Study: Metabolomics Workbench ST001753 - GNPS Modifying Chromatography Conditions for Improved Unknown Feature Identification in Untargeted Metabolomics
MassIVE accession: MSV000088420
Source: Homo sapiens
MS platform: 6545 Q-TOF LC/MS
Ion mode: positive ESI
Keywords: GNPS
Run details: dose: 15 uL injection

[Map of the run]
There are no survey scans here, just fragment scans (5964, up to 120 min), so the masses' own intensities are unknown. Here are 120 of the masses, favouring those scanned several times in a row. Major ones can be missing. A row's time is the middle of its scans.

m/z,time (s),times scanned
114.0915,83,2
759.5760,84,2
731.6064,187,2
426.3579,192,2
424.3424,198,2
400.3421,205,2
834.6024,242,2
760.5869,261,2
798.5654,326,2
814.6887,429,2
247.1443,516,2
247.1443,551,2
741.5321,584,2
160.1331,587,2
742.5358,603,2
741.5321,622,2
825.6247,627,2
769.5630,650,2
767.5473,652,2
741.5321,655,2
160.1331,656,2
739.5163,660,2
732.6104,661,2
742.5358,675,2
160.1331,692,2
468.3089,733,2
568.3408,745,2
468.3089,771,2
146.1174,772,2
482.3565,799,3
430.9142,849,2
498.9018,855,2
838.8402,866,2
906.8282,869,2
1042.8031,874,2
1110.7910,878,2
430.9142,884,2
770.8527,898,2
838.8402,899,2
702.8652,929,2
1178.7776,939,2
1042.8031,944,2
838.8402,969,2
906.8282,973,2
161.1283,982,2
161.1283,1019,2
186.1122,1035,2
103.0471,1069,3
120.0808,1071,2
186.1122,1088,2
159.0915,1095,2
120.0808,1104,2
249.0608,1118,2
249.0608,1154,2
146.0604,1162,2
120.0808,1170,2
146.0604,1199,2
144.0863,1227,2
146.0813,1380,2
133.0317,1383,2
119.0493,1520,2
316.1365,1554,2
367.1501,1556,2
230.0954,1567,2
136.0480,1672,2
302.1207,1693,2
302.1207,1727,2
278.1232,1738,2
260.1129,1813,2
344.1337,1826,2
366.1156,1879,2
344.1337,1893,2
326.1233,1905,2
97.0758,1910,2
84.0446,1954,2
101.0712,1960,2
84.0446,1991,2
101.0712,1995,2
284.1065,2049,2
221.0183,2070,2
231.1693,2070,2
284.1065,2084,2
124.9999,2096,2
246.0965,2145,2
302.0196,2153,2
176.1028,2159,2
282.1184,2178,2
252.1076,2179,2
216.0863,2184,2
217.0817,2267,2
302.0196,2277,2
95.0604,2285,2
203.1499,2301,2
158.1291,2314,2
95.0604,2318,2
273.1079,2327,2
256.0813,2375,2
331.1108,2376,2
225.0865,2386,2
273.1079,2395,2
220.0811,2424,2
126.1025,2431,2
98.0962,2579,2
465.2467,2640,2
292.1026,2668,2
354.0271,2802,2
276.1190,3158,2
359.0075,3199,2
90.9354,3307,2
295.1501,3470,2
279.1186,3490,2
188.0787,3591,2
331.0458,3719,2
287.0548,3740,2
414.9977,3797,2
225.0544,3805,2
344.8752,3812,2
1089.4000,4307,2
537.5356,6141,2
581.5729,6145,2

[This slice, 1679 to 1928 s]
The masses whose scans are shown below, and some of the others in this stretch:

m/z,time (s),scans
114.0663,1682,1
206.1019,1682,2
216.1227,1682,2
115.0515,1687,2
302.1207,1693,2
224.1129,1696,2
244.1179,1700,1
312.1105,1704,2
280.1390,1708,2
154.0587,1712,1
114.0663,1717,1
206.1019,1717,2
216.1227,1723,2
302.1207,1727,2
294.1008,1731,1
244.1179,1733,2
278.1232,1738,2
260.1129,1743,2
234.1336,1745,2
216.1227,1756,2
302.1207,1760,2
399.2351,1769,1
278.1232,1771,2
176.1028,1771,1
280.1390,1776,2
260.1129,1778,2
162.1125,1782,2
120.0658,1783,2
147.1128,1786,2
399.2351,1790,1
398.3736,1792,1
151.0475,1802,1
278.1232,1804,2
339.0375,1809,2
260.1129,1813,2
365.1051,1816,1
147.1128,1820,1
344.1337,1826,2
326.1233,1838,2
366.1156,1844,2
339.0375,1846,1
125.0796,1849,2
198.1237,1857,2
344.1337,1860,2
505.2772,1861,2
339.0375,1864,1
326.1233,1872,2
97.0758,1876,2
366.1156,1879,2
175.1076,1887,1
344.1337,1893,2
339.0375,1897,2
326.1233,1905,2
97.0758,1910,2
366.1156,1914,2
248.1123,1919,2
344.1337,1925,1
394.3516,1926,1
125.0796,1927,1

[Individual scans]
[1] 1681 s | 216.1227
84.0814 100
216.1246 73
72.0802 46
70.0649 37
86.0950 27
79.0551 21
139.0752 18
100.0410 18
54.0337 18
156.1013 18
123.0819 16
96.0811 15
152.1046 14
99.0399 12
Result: Mass differences fit C2H4O2 to 156.1013, C6H10O4 to 70.0649. By mass alone: 96.0811 C6H10N+, 84.0814 C5H10N+, 72.0802 C4H10N+, 70.0649 C4H8N+, 54.0337 C3H4N+. Formula candidates: C10H18NO4+ 0.43.

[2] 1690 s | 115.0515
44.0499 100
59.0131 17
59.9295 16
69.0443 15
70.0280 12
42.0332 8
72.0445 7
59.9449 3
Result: Composition C4H7N2O2+; not identified further.
Peaks:
  m/z 72.0445 C3H6NO+
  m/z 70.0280 C3H4NO+
  m/z 69.0443 C3H5N2+
  m/z 59.0131 C2H3O2+
  m/z 44.0499 C2H6N+
  m/z 42.0332 C2H4N+

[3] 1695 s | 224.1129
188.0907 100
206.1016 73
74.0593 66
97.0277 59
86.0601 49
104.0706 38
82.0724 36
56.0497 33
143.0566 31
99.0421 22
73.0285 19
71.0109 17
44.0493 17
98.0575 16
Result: Ion C8H18NO6+, likely [M+H]+ of C8H17NO6; structure open. Likely class: Organooxygen compounds.
Possible structures for C8H17NO6 [M+H]+ (probability):
  0.14 N-(1,3,4,5,6-pentahydroxyhexan-2-yl)acetamide, CC(=O)NC(CO)C(O)C(O)C(O)CO
  0.04 2-aminoethyl beta-glucoside, NCCOC1OC(CO)C(O)C(O)C1O
  0.82 something else
Peaks:
  m/z 206.1016 C8H16NO5+
  m/z 188.0907 C8H14NO4+
  m/z 104.0706 C4H10NO2+
  m/z 97.0277 C5H5O2+
  m/z 86.0601 C4H8NO+
  m/z 74.0593 C3H8NO+
  m/z 73.0285 C3H5O2+
  m/z 56.0497 C3H6N+
  m/z 44.0493 C2H6N+

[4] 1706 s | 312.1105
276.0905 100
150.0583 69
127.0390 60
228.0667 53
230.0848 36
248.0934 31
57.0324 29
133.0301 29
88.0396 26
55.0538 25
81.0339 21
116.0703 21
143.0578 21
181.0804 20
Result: Ion formula probably C11H22NO7S+. This scan alone may not settle the call.
Possible structures for C11H21NO7S [M+H]+ (probability):
  0.11 CSCCC(NC1(CO)OC(CO)C(O)C1O)C(=O)O
  0.89 something else
Peaks:
  m/z 276.0905 C11H18NO5S+
  m/z 248.0934 C10H18NO4S+
  m/z 230.0848 C10H16NO3S+
  m/z 150.0583 C5H12NO2S+
  m/z 127.0390 C6H7O3+
  m/z 116.0703 C5H10NO2+
  m/z 88.0396 C3H6NO2+
  m/z 81.0339 C5H5O+
  m/z 55.0538 C4H7+

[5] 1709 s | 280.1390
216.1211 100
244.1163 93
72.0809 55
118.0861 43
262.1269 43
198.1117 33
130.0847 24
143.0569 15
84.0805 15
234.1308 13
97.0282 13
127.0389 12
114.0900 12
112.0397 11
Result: Ion C11H22NO7+, likely [M+H]+ of C11H21NO7; structure open. Likely class: Carboxylic acids and derivatives.
Possible structures for C11H21NO7 [M+H]+ (probability):
  0.12 CC(C)C(NC(C=O)C(O)C(O)C(O)CO)C(=O)O
  0.10 N-(1-deoxy-fructopyranos-1-yl)-valine betaine, CC(C)C(NCC1(O)OCC(O)C(O)C1O)C(=O)O
  0.07 CC(C)C(NCC(=O)C(O)C(O)C(O)CO)C(=O)O
  0.05 N-(1-Deoxy-1-fructosyl)valine, CC(C)C(NCC1(O)OC(CO)C(O)C1O)C(=O)O
  0.04 CC(C)C(NC1OC(CO)C(O)C(O)C1O)C(=O)O
  0.62 something else
Peaks:
  m/z 262.1269 C11H20NO6+
  m/z 244.1163 C11H18NO5+
  m/z 198.1117 C10H16NO3+
  m/z 127.0389 C6H7O3+
  m/z 118.0861 C5H12NO2+
  m/z 112.0397 C5H6NO2+
  m/z 97.0282 C5H5O2+
  m/z 84.0805 C5H10N+
  m/z 72.0809 C4H10N+

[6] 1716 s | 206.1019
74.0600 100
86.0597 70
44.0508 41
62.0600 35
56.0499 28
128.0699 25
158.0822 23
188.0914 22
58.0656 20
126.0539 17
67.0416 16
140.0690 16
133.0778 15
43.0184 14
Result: Composition C8H16NO5+; not identified further.
Possible structures for C8H17NO6 [M+H-H2O]+ (probability):
  0.11 O=CC(NCCO)C(O)C(O)C(O)CO (in silico)
  0.04 O=C(CNCCO)C(O)C(O)C(O)CO (in silico)
  0.85 something else
Peaks:
  m/z 188.0914 C8H14NO4+
  m/z 128.0699 C6H10NO2+
  m/z 126.0539 C6H8NO2+
  m/z 86.0597 C4H8NO+
  m/z 74.0600 C3H8NO+
  m/z 62.0600 C2H8NO+
  m/z 58.0656 C3H8N+
  m/z 56.0499 C3H6N+
  m/z 43.0184 C2H3O+

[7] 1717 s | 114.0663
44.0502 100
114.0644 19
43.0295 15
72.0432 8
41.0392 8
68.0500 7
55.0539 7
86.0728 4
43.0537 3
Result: Tentatively Creatinine, CN1CC(=O)NC1=N or a related isomer (C4H7N3O, [M+H]+).
Possible structures for C4H7N3O [M+H]+ (probability):
  0.49 Creatinine, CN1CC(=O)NC1=N
  0.51 something else
Peaks:
  m/z 44.0502 C2H6N+
  m/z 41.0392 C3H5+

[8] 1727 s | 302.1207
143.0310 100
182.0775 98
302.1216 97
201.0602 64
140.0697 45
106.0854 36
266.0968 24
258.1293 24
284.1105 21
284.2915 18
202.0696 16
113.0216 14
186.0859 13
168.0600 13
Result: Ion C11H21NNaO7+, likely [M+Na]+ of C11H21NO7; structure open.
Possible structures for C11H21NO7 [M+Na]+ (probability):
  0.13 CC(C)C(NC(C=O)C(O)C(O)C(O)CO)C(=O)O
  0.05 N-(1-deoxy-fructopyranos-1-yl)-valine betaine, CC(C)C(NCC1(O)OCC(O)C(O)C1O)C(=O)O
  0.82 something else
Peaks:
  m/z 302.1216 C11H21NNaO7+ (precursor)
  m/z 284.1105 C11H19NNaO6+
  m/z 143.0310 C4H8NaO4+
  m/z 140.0697 C7H10NO2+
  m/z 113.0216 C3H6NaO3+
  m/z 106.0854 C4H12NO2+

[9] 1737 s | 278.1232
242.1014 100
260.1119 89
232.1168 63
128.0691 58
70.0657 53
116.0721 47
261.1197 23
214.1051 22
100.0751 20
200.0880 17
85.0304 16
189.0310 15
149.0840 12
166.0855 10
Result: Ion C11H20NO7+, likely [M+H]+ of C11H19NO7; structure open. Likely class: Carboxylic acids and derivatives.
Possible structures for C11H19NO7 [M+H]+ (probability):
  0.09 O=C(O)C1CCCN1CC1(O)OCC(O)C(O)C1O
  0.07 N-(1-Deoxy-1-fructosyl)proline, O=C(O)C1CCCN1CC1(O)OC(CO)C(O)C1O
  0.04 O=C(O)C1CCCN1C1C(O)OC(CO)C(O)C1O
  0.03 O=CC(O)C(O)C(O)C(O)CN1CCCC1C(=O)O (in silico)
  0.77 something else
Peaks:
  m/z 260.1119 C11H18NO6+
  m/z 242.1014 C11H16NO5+
  m/z 232.1168 C10H18NO5+
  m/z 166.0855 C9H12NO2+
  m/z 149.0840 C9H11NO+•
  m/z 100.0751 C5H10NO+
  m/z 70.0657 C4H8N+

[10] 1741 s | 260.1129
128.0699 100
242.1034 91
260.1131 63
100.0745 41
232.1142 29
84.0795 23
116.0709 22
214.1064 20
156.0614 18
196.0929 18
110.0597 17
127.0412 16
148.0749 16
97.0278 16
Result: Composition C11H18NO6+; not identified further.
Possible structures for C11H19NO7 [M+H-H2O]+ (probability):
  0.34 O=C(CN1CCCC1C(=O)O)C(O)C(O)C(O)CO
  0.08 N-(1-Deoxy-1-fructosyl)proline, O=C(O)C1CCCN1CC1(O)OC(CO)C(O)C1O
  0.58 something else
Peaks:
  m/z 260.1131 C11H18NO6+ (precursor)
  m/z 242.1034 C11H16NO5+
  m/z 214.1064 C10H16NO4+
  m/z 148.0749 C9H10NO+
  m/z 128.0699 C6H10NO2+
  m/z 127.0412 C9H5N+•
  m/z 116.0709 C5H10NO2+
  m/z 110.0597 C6H8NO+
  m/z 97.0278 C5H5O2+

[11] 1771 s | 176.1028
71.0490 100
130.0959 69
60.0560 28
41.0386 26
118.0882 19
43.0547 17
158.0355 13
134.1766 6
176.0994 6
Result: Ion C6H14N3O3+, likely [M+H]+ of C6H13N3O3; structure open.
Possible structures for C6H13N3O3 [M+H]+ (probability):
  0.35 5-Guanidino-2-hydroxypentanoic acid, N=C(N)NCCCC(O)C(=O)O
  0.65 something else
Peaks:
  m/z 71.0490 C4H7O+
  m/z 43.0547 C3H7+
  m/z 41.0386 C3H5+

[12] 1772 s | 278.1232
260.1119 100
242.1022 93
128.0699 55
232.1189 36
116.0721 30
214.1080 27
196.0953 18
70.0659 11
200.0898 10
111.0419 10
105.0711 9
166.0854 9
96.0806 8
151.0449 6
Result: Ion C11H20NO7+, likely [M+H]+ of C11H19NO7; structure open.
Possible structures for C11H19NO7 [M+H]+ (probability):
  0.26 N-(1-Deoxy-1-fructosyl)proline, O=C(O)C1CCCN1CC1(O)OC(CO)C(O)C1O
  0.16 O=C(O)C1CCCN1CC1(O)OCC(O)C(O)C1O
  0.04 O=C(OCC1OC(O)C(O)C(O)C1O)C1CCCN1
  0.04 O=CC(O)C(O)C(O)C(O)CN1CCCC1C(=O)O (in silico)
  0.50 something else
Peaks:
  m/z 260.1119 C11H18NO6+
  m/z 242.1022 C11H16NO5+
  m/z 232.1189 C10H18NO5+
  m/z 214.1080 C10H16NO4+
  m/z 166.0854 C9H12NO2+
  m/z 128.0699 C6H10NO2+
  m/z 96.0806 C6H10N+
  m/z 70.0659 C4H8N+

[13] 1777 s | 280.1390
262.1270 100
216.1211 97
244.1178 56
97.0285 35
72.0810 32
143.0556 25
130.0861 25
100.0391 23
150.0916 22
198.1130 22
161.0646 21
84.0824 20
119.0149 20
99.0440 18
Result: Composition C11H22NO7+; not identified further.
Possible structures for C11H21NO7 [M+H]+ (probability):
  0.14 CC(C)C(NCC(=O)C(O)C(O)C(O)CO)C(=O)O
  0.09 N-(1-Deoxy-1-fructosyl)valine, CC(C)C(NCC1(O)OC(CO)C(O)C1O)C(=O)O
  0.05 N-(1-deoxy-fructopyranos-1-yl)-valine betaine, CC(C)C(NCC1(O)OCC(O)C(O)C1O)C(=O)O
  0.72 something else
Peaks:
  m/z 262.1270 C11H20NO6+
  m/z 244.1178 C11H18NO5+
  m/z 198.1130 C10H16NO3+
  m/z 150.0916 C9H12NO+
  m/z 130.0861 C6H12NO2+
  m/z 100.0391 C4H6NO2+
  m/z 99.0440 C5H7O2+
  m/z 97.0285 C5H5O2+
  m/z 72.0810 C4H10N+

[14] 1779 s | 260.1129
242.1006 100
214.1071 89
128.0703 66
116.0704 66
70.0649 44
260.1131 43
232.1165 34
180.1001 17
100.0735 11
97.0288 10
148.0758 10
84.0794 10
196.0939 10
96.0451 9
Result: Composition C11H18NO6+; not identified further.
Possible structures for C11H19NO7 [M+H-H2O]+ (probability):
  0.34 O=C(CN1CCCC1C(=O)O)C(O)C(O)C(O)CO
  0.08 N-(1-Deoxy-1-fructosyl)proline, O=C(O)C1CCCN1CC1(O)OC(CO)C(O)C1O
  0.58 something else
Peaks:
  m/z 260.1131 C11H18NO6+ (precursor)
  m/z 232.1165 C10H18NO5+
  m/z 214.1071 C10H16NO4+
  m/z 148.0758 C9H10NO+
  m/z 128.0703 C6H10NO2+
  m/z 116.0704 C5H10NO2+
  m/z 97.0288 C5H5O2+
  m/z 96.0451 C5H6NO+
  m/z 70.0649 C4H8N+

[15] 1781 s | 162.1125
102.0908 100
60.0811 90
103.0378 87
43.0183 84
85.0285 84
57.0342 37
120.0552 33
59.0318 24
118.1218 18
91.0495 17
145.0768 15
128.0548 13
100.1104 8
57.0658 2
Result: Mass differences fit CO2 to 118.1218, C3H9N to 103.0378, C2H4O2 to 102.0908. By mass alone: 118.1218 C6H16NO+, 60.0811 C3H10N+, 57.0342 C3H5O+, 43.0183 C2H3O+.

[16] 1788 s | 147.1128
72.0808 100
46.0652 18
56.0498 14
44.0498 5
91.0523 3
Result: Composition C6H15N2O2+; not identified further.
Peaks:
  m/z 72.0808 C4H10N+
  m/z 56.0498 C3H6N+
  m/z 46.0652 C2H8N+
  m/z 44.0498 C2H6N+

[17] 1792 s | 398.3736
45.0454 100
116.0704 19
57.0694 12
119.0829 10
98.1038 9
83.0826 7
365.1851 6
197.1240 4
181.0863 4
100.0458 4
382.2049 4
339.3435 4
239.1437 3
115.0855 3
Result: By mass alone: 116.0704 C5H10NO2+, 57.0694 C4H9+. Formula candidates: C23H48N3O2+ 0.19.

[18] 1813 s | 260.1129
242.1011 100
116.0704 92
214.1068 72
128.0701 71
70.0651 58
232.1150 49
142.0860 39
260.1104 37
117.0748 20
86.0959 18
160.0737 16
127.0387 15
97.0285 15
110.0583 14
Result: Composition C11H18NO6+; not identified further. Likely class: Carboxylic acids and derivatives.
Possible structures for C11H19NO7 [M+H-H2O]+ (probability):
  0.34 O=C(CN1CCCC1C(=O)O)C(O)C(O)C(O)CO
  0.08 N-(1-Deoxy-1-fructosyl)proline, O=C(O)C1CCCN1CC1(O)OC(CO)C(O)C1O
  0.58 something else
Peaks:
  m/z 260.1104 C11H18NO6+ (precursor)
  m/z 242.1011 C11H16NO5+
  m/z 214.1068 C10H16NO4+
  m/z 142.0860 C7H12NO2+
  m/z 128.0701 C6H10NO2+
  m/z 127.0387 C6H7O3+
  m/z 116.0704 C5H10NO2+
  m/z 97.0285 C5H5O2+
  m/z 86.0959 C5H12N+
  m/z 70.0651 C4H8N+

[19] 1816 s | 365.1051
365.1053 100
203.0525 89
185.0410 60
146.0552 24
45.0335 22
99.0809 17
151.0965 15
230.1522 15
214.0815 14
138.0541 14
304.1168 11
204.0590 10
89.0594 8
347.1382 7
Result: Ion C12H22NaO11+, likely [M+Na]+ of C12H22O11; structure open.
Peaks:
  m/z 365.1053 C12H22NaO11+ (precursor)
  m/z 203.0525 C6H12NaO6+
  m/z 185.0410 C6H10NaO5+
  m/z 151.0965 C6H15O4+
  m/z 99.0809 C6H11O+
  m/z 89.0594 C4H9O2+
  m/z 45.0335 C2H5O+

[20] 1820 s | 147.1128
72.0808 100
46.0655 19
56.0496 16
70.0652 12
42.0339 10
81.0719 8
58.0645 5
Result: Composition C6H15N2O2+; not identified further.
Peaks:
  m/z 72.0808 C4H10N+
  m/z 70.0652 C4H8N+
  m/z 58.0645 C3H8N+
  m/z 56.0496 C3H6N+
  m/z 46.0655 C2H8N+
  m/z 42.0339 C2H4N+

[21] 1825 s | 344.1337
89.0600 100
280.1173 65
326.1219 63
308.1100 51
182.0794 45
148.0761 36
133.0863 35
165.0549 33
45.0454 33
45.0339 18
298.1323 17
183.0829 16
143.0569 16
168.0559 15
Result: Tentatively N-Fructosyl tyrosine, O=C(O)C(Cc1ccc(O)cc1)NCC1(O)OC(CO)C(O)C1O or a related isomer (C15H21NO8, [M+H]+).
Possible structures for C15H21NO8 [M+H]+ (probability):
  0.07 N-Fructosyl tyrosine, O=C(O)C(Cc1ccc(O)cc1)NCC1(O)OC(CO)C(O)C1O
  0.07 N-(1-deoxy-fructopyranos-1-yl)-tyrosine betaine, O=C(O)C(Cc1ccc(O)cc1)NCC1(O)OCC(O)C(O)C1O
  0.86 something else
Peaks:
  m/z 326.1219 C15H20NO7+
  m/z 280.1173 C14H18NO5+
  m/z 168.0559 C12H8O+•
  m/z 165.0549 C9H9O3+
  m/z 148.0761 C9H10NO+
  m/z 133.0863 C6H13O3+
  m/z 89.0600 C4H9O2+
  m/z 45.0339 C2H5O+

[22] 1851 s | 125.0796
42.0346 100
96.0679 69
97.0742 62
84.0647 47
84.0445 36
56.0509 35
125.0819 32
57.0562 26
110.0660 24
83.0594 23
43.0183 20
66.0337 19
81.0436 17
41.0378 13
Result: By mass alone: 83.0594 C4H7N2+, 42.0346 C2H4N+.

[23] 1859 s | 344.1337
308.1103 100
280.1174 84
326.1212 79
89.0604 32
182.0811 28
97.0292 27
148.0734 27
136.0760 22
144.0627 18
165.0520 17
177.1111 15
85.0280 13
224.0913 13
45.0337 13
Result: Composition C15H22NO8+; not identified further. Likely class: Carboxylic acids and derivatives.
Peaks:
  m/z 280.1174 C14H18NO5+
  m/z 224.0913 C11H14NO4+
  m/z 182.0811 C9H12NO3+
  m/z 177.1111 C8H17O4+
  m/z 136.0760 C8H10NO+
  m/z 97.0292 C5H5O2+
  m/z 89.0604 C4H9O2+
  m/z 85.0280 C4H5O2+
  m/z 45.0337 C2H5O+

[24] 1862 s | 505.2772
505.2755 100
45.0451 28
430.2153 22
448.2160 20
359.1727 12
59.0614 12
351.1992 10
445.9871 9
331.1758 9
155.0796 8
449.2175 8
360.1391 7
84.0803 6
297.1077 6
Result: By mass alone: 84.0803 C5H10N+.

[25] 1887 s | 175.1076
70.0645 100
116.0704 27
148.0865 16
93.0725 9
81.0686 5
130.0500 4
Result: Ion C7H15N2O3+, likely [M+H]+ of C7H14N2O3; structure open.
Possible structures for C7H14N2O3 [M+H]+ (probability):
  0.20 N-Alpha-Acetyl-Ornithine, CC(=O)NC(CCCN)C(=O)O
  0.80 something else
Peaks:
  m/z 116.0704 C5H10NO2+
  m/z 70.0645 C4H8N+

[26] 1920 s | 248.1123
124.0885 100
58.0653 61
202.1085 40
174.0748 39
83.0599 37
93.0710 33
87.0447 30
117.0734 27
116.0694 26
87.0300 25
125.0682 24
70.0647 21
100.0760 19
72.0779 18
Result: Ion formula probably C10H18NO6+. This scan alone may not settle the call.

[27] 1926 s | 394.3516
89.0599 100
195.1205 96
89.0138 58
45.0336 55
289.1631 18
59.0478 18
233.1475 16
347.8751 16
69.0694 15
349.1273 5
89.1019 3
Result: By mass alone: 89.0599 C4H9O2+, 69.0694 C5H9+, 45.0336 C2H5O+.

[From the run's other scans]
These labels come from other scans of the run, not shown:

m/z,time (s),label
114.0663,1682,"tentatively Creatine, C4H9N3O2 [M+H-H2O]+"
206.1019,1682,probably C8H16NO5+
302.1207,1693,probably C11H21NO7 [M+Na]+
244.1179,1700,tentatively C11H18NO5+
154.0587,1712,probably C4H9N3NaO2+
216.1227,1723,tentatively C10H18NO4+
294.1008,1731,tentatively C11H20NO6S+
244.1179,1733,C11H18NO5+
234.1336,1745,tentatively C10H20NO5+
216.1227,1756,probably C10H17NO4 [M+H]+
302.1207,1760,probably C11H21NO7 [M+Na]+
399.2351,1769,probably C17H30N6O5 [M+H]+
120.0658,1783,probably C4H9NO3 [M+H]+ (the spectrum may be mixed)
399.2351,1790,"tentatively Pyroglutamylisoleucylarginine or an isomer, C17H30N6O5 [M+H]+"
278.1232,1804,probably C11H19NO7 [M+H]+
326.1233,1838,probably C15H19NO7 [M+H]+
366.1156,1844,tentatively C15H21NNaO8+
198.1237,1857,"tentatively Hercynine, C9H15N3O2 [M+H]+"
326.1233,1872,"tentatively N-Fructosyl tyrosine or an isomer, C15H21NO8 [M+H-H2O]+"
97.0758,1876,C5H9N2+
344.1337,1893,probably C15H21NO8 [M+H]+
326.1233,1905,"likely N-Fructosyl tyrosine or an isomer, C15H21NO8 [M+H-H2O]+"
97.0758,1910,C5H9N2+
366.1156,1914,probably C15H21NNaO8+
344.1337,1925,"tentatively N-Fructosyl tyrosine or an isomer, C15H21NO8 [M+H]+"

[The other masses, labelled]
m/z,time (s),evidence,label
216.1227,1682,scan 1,unknown
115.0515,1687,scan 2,C4H7N2O2+
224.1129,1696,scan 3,probably C8H17NO6 [M+H]+
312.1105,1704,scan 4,tentatively C11H22NO7S+
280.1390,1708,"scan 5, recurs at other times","probably C11H21NO7 [M+H]+ (perhaps background, or a peak's tail)"
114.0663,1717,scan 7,"tentatively Creatinine or an isomer, C4H7N3O [M+H]+"
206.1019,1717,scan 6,C8H16NO5+
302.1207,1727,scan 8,probably C11H21NO7 [M+Na]+
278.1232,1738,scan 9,probably C11H19NO7 [M+H]+
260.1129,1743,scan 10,C11H18NO6+
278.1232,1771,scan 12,probably C11H19NO7 [M+H]+
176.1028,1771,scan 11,probably C6H13N3O3 [M+H]+
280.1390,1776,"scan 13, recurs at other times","C11H22NO7+ (perhaps background, or a peak's tail)"
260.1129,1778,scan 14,C11H18NO6+
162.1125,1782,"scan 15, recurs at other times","unknown (perhaps background, or a peak's tail)"
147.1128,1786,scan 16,C6H15N2O2+
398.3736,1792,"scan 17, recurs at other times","unknown (perhaps background, or a peak's tail)"
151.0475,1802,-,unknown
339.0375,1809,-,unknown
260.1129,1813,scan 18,C11H18NO6+
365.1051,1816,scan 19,probably C12H22O11 [M+Na]+
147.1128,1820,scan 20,C6H15N2O2+
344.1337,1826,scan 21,"tentatively N-Fructosyl tyrosine or an isomer, C15H21NO8 [M+H]+"
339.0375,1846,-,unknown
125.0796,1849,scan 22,unknown
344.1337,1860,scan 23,C15H22NO8+
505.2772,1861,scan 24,unknown
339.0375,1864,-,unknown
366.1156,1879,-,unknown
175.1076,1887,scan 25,probably C7H14N2O3 [M+H]+
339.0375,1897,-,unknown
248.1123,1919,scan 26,tentatively C10H18NO6+
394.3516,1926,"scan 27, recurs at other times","unknown (perhaps background, or a peak's tail)"
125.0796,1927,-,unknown